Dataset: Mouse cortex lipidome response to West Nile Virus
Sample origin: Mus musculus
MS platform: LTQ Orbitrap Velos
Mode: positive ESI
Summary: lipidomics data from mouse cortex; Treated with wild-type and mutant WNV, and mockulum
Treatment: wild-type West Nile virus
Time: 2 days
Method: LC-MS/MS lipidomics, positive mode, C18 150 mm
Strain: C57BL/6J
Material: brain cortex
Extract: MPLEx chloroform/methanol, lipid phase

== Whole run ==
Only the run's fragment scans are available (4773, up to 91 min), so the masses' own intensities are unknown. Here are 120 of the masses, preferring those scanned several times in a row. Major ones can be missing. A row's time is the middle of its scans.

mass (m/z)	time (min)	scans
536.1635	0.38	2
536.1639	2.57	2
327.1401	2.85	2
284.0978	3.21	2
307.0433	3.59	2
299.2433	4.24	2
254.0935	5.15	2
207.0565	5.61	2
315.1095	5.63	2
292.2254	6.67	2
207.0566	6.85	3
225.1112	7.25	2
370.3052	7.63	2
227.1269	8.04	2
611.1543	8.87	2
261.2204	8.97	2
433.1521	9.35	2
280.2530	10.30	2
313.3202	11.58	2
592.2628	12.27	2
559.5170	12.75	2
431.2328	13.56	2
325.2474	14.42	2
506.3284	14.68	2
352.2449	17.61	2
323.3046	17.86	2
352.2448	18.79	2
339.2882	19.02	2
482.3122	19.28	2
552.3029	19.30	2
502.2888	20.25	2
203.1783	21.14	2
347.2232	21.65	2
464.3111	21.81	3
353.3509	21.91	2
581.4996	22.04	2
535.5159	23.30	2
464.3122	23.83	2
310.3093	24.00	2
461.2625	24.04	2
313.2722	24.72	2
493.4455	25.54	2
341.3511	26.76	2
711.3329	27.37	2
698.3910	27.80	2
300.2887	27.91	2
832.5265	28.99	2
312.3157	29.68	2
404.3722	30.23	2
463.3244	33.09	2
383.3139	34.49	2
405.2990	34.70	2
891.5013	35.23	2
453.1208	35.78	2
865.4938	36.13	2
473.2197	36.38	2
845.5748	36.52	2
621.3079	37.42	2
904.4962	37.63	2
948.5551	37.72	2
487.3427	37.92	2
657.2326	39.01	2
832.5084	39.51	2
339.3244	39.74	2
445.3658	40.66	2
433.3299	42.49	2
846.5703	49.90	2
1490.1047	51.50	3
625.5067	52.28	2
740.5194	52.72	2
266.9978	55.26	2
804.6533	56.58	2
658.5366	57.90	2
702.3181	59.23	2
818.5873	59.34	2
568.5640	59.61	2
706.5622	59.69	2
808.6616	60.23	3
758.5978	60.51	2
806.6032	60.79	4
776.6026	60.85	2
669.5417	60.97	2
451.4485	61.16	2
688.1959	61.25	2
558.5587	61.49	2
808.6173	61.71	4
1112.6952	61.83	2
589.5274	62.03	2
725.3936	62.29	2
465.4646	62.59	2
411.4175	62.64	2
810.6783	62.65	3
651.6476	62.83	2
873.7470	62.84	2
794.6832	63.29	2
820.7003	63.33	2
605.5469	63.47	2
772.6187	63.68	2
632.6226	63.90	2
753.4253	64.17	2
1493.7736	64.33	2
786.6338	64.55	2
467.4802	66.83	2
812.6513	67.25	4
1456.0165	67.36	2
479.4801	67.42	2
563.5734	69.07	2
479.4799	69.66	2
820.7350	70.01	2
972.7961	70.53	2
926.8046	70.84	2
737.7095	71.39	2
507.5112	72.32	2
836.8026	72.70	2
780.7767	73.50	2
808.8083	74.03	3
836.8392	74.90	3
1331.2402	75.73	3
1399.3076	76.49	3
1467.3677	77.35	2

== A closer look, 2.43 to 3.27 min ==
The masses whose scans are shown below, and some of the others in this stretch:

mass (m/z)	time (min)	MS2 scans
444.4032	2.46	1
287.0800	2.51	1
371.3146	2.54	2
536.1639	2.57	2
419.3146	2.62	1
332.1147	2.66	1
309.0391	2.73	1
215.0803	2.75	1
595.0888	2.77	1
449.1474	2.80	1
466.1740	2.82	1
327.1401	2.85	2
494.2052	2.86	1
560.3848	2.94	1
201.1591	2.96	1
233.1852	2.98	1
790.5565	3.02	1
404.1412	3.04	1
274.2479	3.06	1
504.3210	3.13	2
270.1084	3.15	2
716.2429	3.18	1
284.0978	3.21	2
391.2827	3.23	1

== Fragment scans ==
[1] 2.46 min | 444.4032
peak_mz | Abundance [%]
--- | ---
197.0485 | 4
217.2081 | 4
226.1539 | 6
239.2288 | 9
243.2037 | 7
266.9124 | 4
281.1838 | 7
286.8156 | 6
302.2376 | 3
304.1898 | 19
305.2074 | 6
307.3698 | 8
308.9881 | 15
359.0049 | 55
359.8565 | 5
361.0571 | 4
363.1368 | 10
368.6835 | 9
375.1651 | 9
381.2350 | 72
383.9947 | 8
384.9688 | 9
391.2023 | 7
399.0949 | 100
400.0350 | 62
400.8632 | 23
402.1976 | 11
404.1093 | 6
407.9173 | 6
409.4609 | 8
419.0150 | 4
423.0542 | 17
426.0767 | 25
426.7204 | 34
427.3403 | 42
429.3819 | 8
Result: Ion formula probably C26H54NO4+. This ion alone may not settle the call. Much of the strong signal is not assigned to this ion.

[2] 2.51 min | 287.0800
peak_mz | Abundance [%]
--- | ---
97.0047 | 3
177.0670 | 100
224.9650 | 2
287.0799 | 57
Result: Ion formula probably C9H21O6P2+.
Fragment ions: 177.0670 C7H14O3P+ | 287.0799 precursor
Candidates for C9H20O6P2 [M+H]+, with the chance of each: CCC1(COP(C)(=O)OC)COP(C)(=O)OC1, p=29% | something else, p=71%

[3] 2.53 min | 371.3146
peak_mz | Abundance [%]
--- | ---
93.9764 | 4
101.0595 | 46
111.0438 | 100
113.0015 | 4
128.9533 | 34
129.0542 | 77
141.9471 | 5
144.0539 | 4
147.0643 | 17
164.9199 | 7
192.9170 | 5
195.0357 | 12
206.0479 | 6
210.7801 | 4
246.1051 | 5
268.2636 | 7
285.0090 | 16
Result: Tentatively Di(2-ethylhexyl) adipate, CCCCC(CC)COC(=O)CCCCC(=O)OCC(CC)CCCC (C22H42O4, [M+H]+). A better scan would help confirm this.
Fragment ions: 101.0595 C5H9O2+ | 111.0438 C6H7O2+ | 129.0542 C6H9O3+ | 147.0643 C6H11O4+
Candidates for C22H42O4 [M+H]+, with the chance of each: Di(2-ethylhexyl) adipate, CCCCC(CC)COC(=O)CCCCC(=O)OCC(CC)CCCC, p=68% | Dioctyl adipate, CCCCCCCCOC(=O)CCCCC(=O)OCCCCCCCC, p=6% | something else, p=26%

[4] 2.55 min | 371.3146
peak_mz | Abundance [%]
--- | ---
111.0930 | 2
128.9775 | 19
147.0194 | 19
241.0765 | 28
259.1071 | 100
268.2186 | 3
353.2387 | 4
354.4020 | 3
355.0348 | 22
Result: Ion formula probably C22H43O4+. A better scan would help confirm this. Much of the strong signal is not assigned to this ion.

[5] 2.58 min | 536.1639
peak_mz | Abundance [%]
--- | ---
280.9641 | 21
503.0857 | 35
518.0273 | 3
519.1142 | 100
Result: Likely siloxane background ion. A better scan would help confirm this.

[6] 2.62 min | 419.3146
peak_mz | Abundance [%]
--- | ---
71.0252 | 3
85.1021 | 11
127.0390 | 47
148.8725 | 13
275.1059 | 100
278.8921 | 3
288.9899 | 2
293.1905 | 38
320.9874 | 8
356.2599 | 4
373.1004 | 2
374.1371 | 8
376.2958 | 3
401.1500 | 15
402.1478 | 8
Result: Ion formula probably C26H43O4+. A better scan would help confirm this. Much of the strong signal is not assigned to this ion.

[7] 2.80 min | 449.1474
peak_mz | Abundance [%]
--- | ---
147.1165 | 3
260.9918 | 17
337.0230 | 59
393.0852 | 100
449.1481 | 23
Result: Ion formula probably C19H31O8P2+. A better scan would help confirm this.
Fragment ions: 260.9918 C5H11O8P2+ | 337.0230 C11H15O8P2+ | 393.0852 C15H23O8P2+ (C4H8 lost) | 449.1481 precursor
Candidates for C19H30O8P2 [M+H]+, with the chance of each: CC(C)(C)c1ccc(OP2(=O)OCC3(COP(=O)(O)OC3)CO2)c(C(C)(C)C)c1, p=32% | something else, p=68%

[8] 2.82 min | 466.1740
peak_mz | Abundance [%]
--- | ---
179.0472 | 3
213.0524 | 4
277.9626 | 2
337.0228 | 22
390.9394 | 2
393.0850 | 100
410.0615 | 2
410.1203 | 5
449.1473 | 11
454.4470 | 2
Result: Ion formula probably C19H34NO8P2+. This ion alone may not settle the call.
Fragment ions: 337.0228 C11H15O8P2+ | 393.0850 C15H23O8P2+ (C4H11N lost) | 449.1473 C19H31O8P2+ (NH3 lost)

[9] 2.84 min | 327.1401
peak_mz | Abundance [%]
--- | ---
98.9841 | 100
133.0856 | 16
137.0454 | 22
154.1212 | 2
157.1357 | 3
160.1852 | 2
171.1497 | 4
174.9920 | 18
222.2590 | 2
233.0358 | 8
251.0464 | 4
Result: Fragments with one fitting formula: 137.0454 C5H5N4O+, 133.0856 C6H13O3+. Possible markers: 133.0856 (polyethylene glycol unit). No confident formula. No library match.

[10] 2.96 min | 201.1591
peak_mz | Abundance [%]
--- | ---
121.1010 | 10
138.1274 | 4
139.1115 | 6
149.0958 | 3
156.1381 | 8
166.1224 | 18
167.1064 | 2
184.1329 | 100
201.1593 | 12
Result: [M+H]+ of C10H20N2O2; a weak lead is decanediamide, NC(=O)CCCCCCCCC(N)=O or something close to it. Likely class: Fatty Acyls.
Fragment ions: 121.1010 C9H13+ | 139.1115 C9H15O+ (CH6N2O lost) | 156.1381 C9H18NO+ (CH3NO lost) | 166.1224 C10H16NO+ (H2O + NH3 lost) | 184.1329 C10H18NO2+ (NH3 lost) | 201.1593 precursor
Candidates for C10H20N2O2 [M+H]+, with the chance of each: decanediamide, NC(=O)CCCCCCCCC(N)=O, p=38% | 2-methylnonanediamide, CC(CCCCCCC(N)=O)C(N)=O, p=3% | something else, p=59%

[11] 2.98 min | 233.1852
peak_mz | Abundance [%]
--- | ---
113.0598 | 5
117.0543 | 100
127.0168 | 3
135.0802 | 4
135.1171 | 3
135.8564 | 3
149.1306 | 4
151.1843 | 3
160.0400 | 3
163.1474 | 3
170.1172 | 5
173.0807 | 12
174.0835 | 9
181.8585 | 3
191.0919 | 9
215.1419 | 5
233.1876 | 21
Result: Fragments with one fitting formula: 117.0543 C5H9O3+. Ranked ion formulas (unconfirmed): C11H25N2O3+ 0.21. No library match.

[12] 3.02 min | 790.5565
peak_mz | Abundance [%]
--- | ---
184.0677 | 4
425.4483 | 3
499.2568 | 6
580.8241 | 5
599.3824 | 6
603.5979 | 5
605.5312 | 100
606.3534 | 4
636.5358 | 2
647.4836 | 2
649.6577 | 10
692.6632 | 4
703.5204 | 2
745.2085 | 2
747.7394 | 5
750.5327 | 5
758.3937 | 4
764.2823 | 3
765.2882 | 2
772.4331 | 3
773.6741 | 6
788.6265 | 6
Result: Ion formula probably C42H81NO10P+. Likely class: Glycerophospholipids.
Fragment ions: 605.5312 C35H73O7+

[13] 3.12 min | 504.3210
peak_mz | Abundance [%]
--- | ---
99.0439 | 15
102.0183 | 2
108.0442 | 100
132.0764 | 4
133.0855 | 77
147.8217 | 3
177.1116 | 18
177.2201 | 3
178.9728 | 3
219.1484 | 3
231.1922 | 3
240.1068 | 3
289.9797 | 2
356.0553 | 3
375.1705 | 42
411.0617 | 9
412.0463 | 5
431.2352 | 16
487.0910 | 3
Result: Fragments with one fitting formula: 133.0855 C6H13O3+, 108.0442 C6H6NO+, 99.0439 C5H7O2+. Possible markers: 133.0855 (polyethylene glycol unit). Ranked ion formulas (unconfirmed): C29H47NO4P+ 0.30. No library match.

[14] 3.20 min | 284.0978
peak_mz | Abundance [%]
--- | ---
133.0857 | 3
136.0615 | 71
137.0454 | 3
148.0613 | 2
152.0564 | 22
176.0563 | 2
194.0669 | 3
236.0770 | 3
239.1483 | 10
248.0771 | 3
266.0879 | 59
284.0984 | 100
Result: Ion C10H14N5O5+, likely [M+H]+ of C10H13N5O5; structure open.
Fragment ions: 136.0615 C5H6N5+ | 152.0564 C5H6N5O+ | 194.0669 C7H8N5O2+ (C3H6O3 lost) | 266.0879 C10H12N5O4+ (H2O lost) | 284.0984 precursor

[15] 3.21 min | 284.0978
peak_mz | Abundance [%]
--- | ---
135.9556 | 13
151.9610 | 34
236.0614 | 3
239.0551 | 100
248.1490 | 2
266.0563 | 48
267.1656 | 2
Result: Ion formula C10H14N5O5+; adduct and structure open. A better scan would help confirm this.

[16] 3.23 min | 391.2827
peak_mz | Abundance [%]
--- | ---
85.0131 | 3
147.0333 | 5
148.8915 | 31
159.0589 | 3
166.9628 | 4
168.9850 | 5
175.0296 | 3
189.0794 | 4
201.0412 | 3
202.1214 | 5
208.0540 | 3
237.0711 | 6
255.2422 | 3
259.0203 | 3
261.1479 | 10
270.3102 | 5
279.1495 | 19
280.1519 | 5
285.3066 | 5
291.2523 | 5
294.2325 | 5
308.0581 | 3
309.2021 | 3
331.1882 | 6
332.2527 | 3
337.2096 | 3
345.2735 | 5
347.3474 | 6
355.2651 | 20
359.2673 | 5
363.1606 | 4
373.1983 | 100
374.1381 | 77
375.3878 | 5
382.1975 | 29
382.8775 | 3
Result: Ion formula probably C24H39O4+. Much of the strong signal is not assigned to this ion.

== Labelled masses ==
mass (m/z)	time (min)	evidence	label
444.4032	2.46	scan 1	tentatively C26H54NO4+ (the spectrum may be mixed)
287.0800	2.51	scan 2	tentatively C9H21O6P2+
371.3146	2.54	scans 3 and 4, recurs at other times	tentatively Di(2-ethylhexyl) adipate, C22H42O4 [M+H]+, usually a lab contaminant (perhaps background, or a peak's tail)
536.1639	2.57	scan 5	probably a siloxane background ion
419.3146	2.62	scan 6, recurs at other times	tentatively C26H43O4+ (the spectrum may be mixed) (perhaps background, or a peak's tail)
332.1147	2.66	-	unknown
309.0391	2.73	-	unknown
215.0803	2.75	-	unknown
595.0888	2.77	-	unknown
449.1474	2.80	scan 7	tentatively C19H31O8P2+
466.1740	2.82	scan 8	tentatively C19H34NO8P2+
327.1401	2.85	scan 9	unknown
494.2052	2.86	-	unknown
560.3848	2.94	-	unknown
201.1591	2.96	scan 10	tentatively decanediamide or an isomer, C10H20N2O2 [M+H]+
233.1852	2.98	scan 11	unknown
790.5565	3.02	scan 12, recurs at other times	tentatively C42H81NO10P+ (perhaps background, or a peak's tail)
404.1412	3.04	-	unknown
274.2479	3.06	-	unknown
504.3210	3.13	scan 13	unknown
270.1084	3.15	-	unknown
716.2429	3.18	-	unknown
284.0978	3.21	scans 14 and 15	probably C10H13N5O5 [M+H]+
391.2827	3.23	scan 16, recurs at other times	tentatively C24H39O4+ (the spectrum may be mixed) (perhaps background, or a peak's tail)